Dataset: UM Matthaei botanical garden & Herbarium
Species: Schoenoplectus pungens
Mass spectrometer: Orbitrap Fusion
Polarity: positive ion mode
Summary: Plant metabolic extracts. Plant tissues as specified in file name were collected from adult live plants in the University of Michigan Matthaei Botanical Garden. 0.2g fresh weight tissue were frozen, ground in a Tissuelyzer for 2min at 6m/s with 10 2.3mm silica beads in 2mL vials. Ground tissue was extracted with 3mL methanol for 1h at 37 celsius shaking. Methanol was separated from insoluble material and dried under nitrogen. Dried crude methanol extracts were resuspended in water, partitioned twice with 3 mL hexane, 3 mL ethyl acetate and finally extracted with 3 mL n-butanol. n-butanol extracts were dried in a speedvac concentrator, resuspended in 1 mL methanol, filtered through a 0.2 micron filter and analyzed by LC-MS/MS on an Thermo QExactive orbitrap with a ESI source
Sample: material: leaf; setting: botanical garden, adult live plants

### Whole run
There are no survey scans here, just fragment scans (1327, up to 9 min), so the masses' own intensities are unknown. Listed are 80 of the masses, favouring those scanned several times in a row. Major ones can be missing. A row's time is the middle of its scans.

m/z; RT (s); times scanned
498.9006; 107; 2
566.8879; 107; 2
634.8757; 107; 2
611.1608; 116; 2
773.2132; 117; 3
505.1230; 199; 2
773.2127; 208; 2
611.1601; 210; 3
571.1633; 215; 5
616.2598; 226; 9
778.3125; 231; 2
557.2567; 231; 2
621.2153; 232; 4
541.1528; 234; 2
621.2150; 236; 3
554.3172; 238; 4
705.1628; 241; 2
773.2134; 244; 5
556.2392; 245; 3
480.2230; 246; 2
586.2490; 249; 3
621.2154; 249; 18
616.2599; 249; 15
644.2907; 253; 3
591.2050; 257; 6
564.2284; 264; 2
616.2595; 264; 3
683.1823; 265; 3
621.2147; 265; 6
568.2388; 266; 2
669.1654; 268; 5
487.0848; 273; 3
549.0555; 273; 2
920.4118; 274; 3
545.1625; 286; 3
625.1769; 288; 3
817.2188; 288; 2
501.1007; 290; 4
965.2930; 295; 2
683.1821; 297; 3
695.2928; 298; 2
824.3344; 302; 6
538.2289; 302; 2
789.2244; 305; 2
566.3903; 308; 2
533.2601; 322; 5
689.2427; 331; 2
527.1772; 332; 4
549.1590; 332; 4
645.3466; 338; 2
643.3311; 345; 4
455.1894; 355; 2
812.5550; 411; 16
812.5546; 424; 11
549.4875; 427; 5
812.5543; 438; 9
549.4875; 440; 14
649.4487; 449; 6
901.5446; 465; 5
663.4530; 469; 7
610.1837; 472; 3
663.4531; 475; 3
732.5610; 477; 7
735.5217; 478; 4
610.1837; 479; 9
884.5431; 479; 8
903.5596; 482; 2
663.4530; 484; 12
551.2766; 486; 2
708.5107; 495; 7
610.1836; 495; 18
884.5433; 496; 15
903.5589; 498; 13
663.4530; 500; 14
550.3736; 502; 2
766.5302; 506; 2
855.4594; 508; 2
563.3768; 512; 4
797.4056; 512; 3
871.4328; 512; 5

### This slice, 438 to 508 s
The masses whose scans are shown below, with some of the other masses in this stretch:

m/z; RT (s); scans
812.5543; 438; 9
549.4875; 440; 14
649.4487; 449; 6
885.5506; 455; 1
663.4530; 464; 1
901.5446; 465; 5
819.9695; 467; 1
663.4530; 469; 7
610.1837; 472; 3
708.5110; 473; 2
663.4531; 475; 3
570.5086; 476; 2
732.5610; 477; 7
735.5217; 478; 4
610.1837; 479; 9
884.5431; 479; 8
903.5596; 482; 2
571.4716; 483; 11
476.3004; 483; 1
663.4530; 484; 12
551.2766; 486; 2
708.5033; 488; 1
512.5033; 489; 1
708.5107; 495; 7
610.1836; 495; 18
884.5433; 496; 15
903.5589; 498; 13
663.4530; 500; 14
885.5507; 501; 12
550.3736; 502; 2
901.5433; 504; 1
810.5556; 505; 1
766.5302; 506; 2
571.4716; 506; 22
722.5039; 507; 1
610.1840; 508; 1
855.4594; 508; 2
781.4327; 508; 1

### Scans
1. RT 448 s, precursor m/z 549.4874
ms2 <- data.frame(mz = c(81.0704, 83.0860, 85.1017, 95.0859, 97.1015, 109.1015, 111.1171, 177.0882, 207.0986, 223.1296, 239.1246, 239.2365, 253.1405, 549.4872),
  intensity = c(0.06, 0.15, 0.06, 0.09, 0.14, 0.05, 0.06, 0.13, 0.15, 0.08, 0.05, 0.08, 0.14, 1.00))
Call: The ion is C35H65O4+. A better scan would help confirm this. Confidence 0.97.
Assigned peaks: 81.0704 C6H9+; 83.0860 C6H11+; 85.1017 C6H13+; 95.0859 C7H11+; 97.1015 C7H13+; 109.1015 C8H13+; 111.1171 C8H15+; 239.2365 C16H31O+; 549.4872 C35H65O4+ precursor

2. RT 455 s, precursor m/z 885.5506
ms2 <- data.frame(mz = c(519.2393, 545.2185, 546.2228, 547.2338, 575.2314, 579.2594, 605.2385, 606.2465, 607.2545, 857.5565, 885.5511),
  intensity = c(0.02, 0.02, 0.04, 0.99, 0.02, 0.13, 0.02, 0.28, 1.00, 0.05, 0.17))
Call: Tentatively Pheophytin-b, C=Cc1c(C)c2cc3nc(c4c5[nH]c(cc6nc(cc1[nH]2)C(C=O)=C6CC)c(C)c5C(=O)C4C(=O)OC)C(CCC(=O)OCC=C(C)CCCC(C)CCCC(C)CCCC(C)C)C3C or a related isomer (C55H72N4O6, [M+H]+). Confidence 0.67. Class: Tetrapyrroles and derivatives.
Assigned peaks: 547.2338 C33H31N4O4+; 579.2594 C34H35N4O5+; 606.2465 C35H34N4O6+•; 607.2545 C35H35N4O6+; 857.5565 C54H73N4O5+ loss of CO; 885.5511 C55H73N4O6+ precursor

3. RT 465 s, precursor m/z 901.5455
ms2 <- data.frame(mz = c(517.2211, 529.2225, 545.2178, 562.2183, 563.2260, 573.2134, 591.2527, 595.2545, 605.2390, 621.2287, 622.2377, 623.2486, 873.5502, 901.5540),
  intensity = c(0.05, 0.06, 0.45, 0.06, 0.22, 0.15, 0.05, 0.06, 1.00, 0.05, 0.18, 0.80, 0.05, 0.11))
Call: Tentative composition C55H73N4O7+. Confidence 0.64.
Assigned peaks: 517.2211 C31H33O7+; 545.2178 C33H29N4O4+; 573.2134 C34H29N4O5+; 591.2527 C36H35N2O6+; 595.2545 C34H35N4O6+; 605.2390 C35H33N4O6+; 623.2486 C35H35N4O7+; 873.5502 C54H73N4O6+ loss of CO; 901.5540 C55H73N4O7+ precursor
Candidates for C55H72N4O7 [M+H]+, with the chance of each: 43% C=Cc1c(C)c2cc3nc(c4c5[nH]c(cc6nc(cc1[nH]2)C(C=O)=C6CC)c(C)c5C(=O)C4(O)C(=O)OC)C(CCC(=O)OCC=C(C)CCCC(C)CCCC(C)CCCC(C)C)C3C; 57% not listed

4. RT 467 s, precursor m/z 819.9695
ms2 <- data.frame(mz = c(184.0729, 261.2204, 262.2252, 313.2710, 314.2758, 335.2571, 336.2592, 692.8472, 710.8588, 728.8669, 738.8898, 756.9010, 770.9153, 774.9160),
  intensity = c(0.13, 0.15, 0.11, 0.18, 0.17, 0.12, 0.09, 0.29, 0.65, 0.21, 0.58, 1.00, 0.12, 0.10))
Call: No annotation.

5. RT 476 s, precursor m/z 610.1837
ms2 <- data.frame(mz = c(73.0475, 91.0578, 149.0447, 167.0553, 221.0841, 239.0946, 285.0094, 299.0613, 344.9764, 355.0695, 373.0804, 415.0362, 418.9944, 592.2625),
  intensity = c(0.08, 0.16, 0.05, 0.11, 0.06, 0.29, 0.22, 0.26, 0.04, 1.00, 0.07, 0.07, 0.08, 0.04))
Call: Likely siloxane background ion. Confidence 0.95.

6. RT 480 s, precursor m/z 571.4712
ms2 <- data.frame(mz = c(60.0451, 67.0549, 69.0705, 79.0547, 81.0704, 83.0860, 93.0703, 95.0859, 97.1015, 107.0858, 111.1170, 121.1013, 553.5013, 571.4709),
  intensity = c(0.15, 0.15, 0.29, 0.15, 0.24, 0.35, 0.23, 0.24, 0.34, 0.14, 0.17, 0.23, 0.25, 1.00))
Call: Tentative composition C37H63O4+.
Assigned peaks: 67.0549 C5H7+; 69.0705 C5H9+; 79.0547 C6H7+; 81.0704 C6H9+; 83.0860 C6H11+; 93.0703 C7H9+; 95.0859 C7H11+; 97.1015 C7H13+; 107.0858 C8H11+; 111.1170 C8H15+; 121.1013 C9H13+; 571.4709 C37H63O4+ precursor

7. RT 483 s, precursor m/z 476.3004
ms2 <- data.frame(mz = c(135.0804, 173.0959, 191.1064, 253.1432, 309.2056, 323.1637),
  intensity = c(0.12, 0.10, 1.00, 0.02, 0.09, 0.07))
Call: Likely CCCCOCCOCC(O)COc1ccc(C(C)(C)c2ccc(OCC3CO3)cc2)cc1 (C27H38O6, [M+NH4]+). Confidence 0.78. Class: Benzene and substituted derivatives.
Assigned peaks: 135.0804 C9H11O+; 173.0959 C12H13O+; 191.1064 C12H15O2+ from *C(C)(C)c1ccc(OCC2CO2)cc1; 309.2056 C18H29O4+ from *C(C)(C)c1ccc(OCC(O)COCCOCCCC)cc1
Candidates for C27H38O6 [M+NH4]+, with the chance of each: 78% CCCCOCCOCC(O)COc1ccc(C(C)(C)c2ccc(OCC3CO3)cc2)cc1; 22% not listed

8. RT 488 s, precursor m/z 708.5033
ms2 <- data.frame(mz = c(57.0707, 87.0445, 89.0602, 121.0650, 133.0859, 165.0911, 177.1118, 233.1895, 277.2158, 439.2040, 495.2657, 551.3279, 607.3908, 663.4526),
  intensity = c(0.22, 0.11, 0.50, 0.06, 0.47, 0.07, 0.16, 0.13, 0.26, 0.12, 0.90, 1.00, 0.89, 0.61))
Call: By mass alone: 121.0650 C8H9O+, 89.0602 C4H9O2+, 87.0445 C4H7O2+, 57.0707 C4H9+. Often a marker: 89.0602 (polyethylene glycol unit); isomers are possible.

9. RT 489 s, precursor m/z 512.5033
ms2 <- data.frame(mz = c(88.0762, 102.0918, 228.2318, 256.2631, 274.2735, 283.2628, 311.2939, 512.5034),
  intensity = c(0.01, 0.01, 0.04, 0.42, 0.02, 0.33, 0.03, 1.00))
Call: The ion is C32H66NO3+. Confidence 0.99.
Assigned peaks: 228.2318 C14H30NO+; 256.2631 C16H34NO+; 274.2735 C16H36NO2+; 283.2628 C18H35O2+; 311.2939 C20H39O2+; 512.5034 C32H66NO3+ precursor

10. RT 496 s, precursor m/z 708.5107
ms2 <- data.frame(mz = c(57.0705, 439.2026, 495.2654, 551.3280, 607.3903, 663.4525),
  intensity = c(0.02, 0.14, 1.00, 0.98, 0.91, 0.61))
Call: Mass differences fit C2H7N to 663.4525. Tentative formulas, best first: C46H66N3O3+, score 0.10.

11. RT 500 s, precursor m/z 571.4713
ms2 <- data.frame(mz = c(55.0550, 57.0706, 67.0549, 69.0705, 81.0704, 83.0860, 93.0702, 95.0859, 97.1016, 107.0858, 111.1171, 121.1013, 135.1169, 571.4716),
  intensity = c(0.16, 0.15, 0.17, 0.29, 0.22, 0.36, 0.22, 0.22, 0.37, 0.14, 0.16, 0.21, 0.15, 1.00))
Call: Tentative composition C37H63O4+.
Assigned peaks: 55.0550 C4H7+; 57.0706 C4H9+; 67.0549 C5H7+; 69.0705 C5H9+; 81.0704 C6H9+; 83.0860 C6H11+; 93.0702 C7H9+; 95.0859 C7H11+; 97.1016 C7H13+; 107.0858 C8H11+; 111.1171 C8H15+; 121.1013 C9H13+; 135.1169 C10H15+; 571.4716 C37H63O4+ precursor

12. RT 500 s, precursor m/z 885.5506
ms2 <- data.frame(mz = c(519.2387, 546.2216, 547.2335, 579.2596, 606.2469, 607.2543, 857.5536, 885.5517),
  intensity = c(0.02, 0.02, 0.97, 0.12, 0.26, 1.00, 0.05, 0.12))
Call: Tentatively Pheophytin-b, C=Cc1c(C)c2cc3nc(c4c5[nH]c(cc6nc(cc1[nH]2)C(C=O)=C6CC)c(C)c5C(=O)C4C(=O)OC)C(CCC(=O)OCC=C(C)CCCC(C)CCCC(C)CCCC(C)C)C3C or a related isomer (C55H72N4O6, [M+H]+). Confidence 0.67. Class: Tetrapyrroles and derivatives.
Assigned peaks: 547.2335 C33H31N4O4+; 579.2596 C34H35N4O5+; 606.2469 C35H34N4O6+•; 607.2543 C35H35N4O6+; 885.5517 C55H73N4O6+ precursor

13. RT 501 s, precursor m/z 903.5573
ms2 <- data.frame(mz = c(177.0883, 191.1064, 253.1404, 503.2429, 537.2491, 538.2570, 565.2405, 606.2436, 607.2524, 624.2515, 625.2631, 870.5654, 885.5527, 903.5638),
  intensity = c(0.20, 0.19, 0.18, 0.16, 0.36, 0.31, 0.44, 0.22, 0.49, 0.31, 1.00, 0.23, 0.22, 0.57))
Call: Tentatively C=Cc1c(C)c2cc3nc(c4c5nc(cc6[nH]c(cc1[nH]2)c(C)c6CC)C(C)=C5C(=O)OC4(O)C(=O)OC)C(CCC(=O)OCC=C(C)CCCC(C)CCCC(C)CCCC(C)C)C3C or a related isomer (C55H74N4O7, [M+H]+). Confidence 0.59.
Assigned peaks: 191.1064 C12H15O2+; 253.1404 C9H21N2O6+; 537.2491 C32H33N4O4+; 625.2631 C35H37N4O7+; 885.5527 C55H73N4O6+ loss of H2O; 903.5638 C55H75N4O7+ precursor

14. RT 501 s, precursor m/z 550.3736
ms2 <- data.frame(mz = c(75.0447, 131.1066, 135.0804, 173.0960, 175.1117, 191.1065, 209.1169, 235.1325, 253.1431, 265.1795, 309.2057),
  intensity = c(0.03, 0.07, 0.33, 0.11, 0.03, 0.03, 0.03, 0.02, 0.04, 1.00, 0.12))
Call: Tentatively CCCCOCCOCC(O)COc1ccc(C(C)(C)c2ccc(OCC(O)COCCCC)cc2)cc1 (C31H48O7, [M+NH4]+). Confidence 0.65. Class: Benzene and substituted derivatives.
Assigned peaks: 131.1066 C7H15O2+; 135.0804 C9H11O+; 173.0960 C12H13O+; 253.1431 C14H21O4+; 265.1795 C16H25O3+; 309.2057 C18H29O4+
Candidates for C31H48O7 [M+NH4]+, with the chance of each: 65% CCCCOCCOCC(O)COc1ccc(C(C)(C)c2ccc(OCC(O)COCCCC)cc2)cc1; 3% CC(C)COCCOCC(O)COc1ccc(C(C)(C)c2ccc(OCC(O)COCC(C)C)cc2)cc1 (in silico); 32% not listed

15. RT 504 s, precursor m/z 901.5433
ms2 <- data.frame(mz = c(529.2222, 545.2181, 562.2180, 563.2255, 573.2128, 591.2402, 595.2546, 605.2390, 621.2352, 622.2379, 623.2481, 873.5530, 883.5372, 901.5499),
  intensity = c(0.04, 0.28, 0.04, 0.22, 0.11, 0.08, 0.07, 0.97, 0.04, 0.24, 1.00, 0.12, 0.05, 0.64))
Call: Tentative composition C55H73N4O7+. Confidence 0.64.
Assigned peaks: 545.2181 C33H29N4O4+; 573.2128 C34H29N4O5+; 591.2402 C37H35O7+; 595.2546 C34H35N4O6+; 605.2390 C35H33N4O6+; 621.2352 C35H33N4O7+; 623.2481 C35H35N4O7+; 873.5530 C54H73N4O6+ loss of CO; 883.5372 C55H71N4O6+ loss of H2O; 901.5499 C55H73N4O7+ precursor
Candidates for C55H72N4O7 [M+H]+, with the chance of each: 50% C=CC1=C(C)C2=NC1=CC1=NC(=C(CC)C1=CO)C=c1[nH]c3c(c1C)C(=O)C(O)(C(=O)OC)C=3C1=NC(=C2)C(C)C1CCC(=O)OCC=C(C)CCCC(C)CCCC(C)CCCC(C)C; 50% not listed

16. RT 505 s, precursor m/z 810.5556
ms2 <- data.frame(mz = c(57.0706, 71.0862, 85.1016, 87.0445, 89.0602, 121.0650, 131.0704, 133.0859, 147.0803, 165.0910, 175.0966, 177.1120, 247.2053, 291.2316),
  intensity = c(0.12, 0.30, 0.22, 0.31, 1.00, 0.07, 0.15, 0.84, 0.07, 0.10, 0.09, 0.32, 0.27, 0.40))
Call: Tentatively CCCCCCCCCc1ccc(OCCOCCOCCOCCOCCOCCOCCOCCOCCOCCOCCOCCOCCO)cc1 or a related isomer (C41H76O14, [M+NH4]+). Confidence 0.52.
Assigned peaks: 57.0706 C4H9+; 71.0862 C5H11+; 85.1016 C6H13+; 87.0445 C4H7O2+; 89.0602 C4H9O2+; 121.0650 C8H9O+; 131.0704 C6H11O3+; 133.0859 C6H13O3+; 147.0803 C10H11O+; 165.0910 C10H13O2+; 175.0966 C8H15O4+; 177.1120 C8H17O4+; 247.2053 C17H27O+; 291.2316 C19H31O2+
Candidates for C41H76O14 [M+NH4]+, with the chance of each: 23% CCCCCCCCCc1ccc(OCCOCCOCCOCCOCCOCCOCCOCCOCCOCCOCCOCCOCCO)cc1; 5% CCCCCCC(C)(C)c1ccc(OCCOCCOCCOCCOCCOCCOCCOCCOCCOCCOCCOCCOCCO)cc1; 5% CCC(C)CCC(CC)c1ccc(OCCOCCOCCOCCOCCOCCOCCOCCOCCOCCOCCOCCOCCO)cc1; 3% CCCCCC(C)(CC)c1ccc(OCCOCCOCCOCCOCCOCCOCCOCCOCCOCCOCCOCCOCCO)cc1; 64% not listed

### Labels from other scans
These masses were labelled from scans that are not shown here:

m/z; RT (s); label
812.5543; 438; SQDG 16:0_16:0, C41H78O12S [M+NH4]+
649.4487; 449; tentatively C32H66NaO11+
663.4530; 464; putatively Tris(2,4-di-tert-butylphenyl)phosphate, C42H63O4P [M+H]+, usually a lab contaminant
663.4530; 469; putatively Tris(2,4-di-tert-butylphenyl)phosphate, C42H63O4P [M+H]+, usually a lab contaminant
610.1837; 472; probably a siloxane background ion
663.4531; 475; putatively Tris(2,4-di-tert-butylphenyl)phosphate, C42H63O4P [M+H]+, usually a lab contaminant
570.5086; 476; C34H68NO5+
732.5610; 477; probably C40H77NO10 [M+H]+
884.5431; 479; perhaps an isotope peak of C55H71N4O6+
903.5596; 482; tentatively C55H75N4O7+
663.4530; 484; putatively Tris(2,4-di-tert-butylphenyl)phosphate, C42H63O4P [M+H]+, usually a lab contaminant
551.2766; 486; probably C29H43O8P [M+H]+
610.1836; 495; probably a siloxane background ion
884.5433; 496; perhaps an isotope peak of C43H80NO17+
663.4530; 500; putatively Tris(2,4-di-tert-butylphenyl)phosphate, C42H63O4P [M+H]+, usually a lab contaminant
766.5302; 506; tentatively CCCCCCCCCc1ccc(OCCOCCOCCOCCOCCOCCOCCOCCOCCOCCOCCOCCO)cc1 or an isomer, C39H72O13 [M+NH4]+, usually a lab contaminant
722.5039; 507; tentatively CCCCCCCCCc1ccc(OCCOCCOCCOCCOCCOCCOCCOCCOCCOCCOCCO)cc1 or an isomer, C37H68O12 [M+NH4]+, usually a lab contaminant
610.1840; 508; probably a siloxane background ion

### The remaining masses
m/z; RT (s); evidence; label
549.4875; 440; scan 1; probably C35H65O4+
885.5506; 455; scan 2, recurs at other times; tentatively Pheophytin-b or an isomer, C55H72N4O6 [M+H]+ (perhaps background, or a peak's tail)
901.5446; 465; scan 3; tentatively C55H73N4O7+
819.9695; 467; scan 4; no label
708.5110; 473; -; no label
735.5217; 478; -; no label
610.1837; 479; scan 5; probably a siloxane background ion
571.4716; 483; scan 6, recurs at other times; tentatively C37H63O4+ (perhaps background, or a peak's tail)
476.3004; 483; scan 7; likely CCCCOCCOCC(O)COc1ccc(C(C)(C)c2ccc(OCC3CO3)cc2)cc1, C27H38O6 [M+NH4]+, usually a lab contaminant
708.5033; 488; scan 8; no label
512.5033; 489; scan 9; C32H66NO3+
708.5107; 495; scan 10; no label
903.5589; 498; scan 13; tentatively C=Cc1c(C)c2cc3nc(c4c5nc(cc6[nH]c(cc1[nH]2)c(C)c6CC)C(C)=C5C(=O)OC4(O)C(=O)OC)C(CCC(=O)OCC=C(C)CCCC(C)CCCC(C)CCCC(C)C)C3C or an isomer, C55H74N4O7 [M+H]+
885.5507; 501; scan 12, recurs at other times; tentatively Pheophytin-b or an isomer, C55H72N4O6 [M+H]+ (perhaps background, or a peak's tail)
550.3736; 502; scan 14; tentatively CCCCOCCOCC(O)COc1ccc(C(C)(C)c2ccc(OCC(O)COCCCC)cc2)cc1, C31H48O7 [M+NH4]+, usually a lab contaminant
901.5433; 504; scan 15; tentatively C55H73N4O7+
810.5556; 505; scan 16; tentatively CCCCCCCCCc1ccc(OCCOCCOCCOCCOCCOCCOCCOCCOCCOCCOCCOCCOCCO)cc1 or an isomer, C41H76O14 [M+NH4]+, usually a lab contaminant
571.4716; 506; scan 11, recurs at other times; tentatively C37H63O4+ (perhaps background, or a peak's tail)
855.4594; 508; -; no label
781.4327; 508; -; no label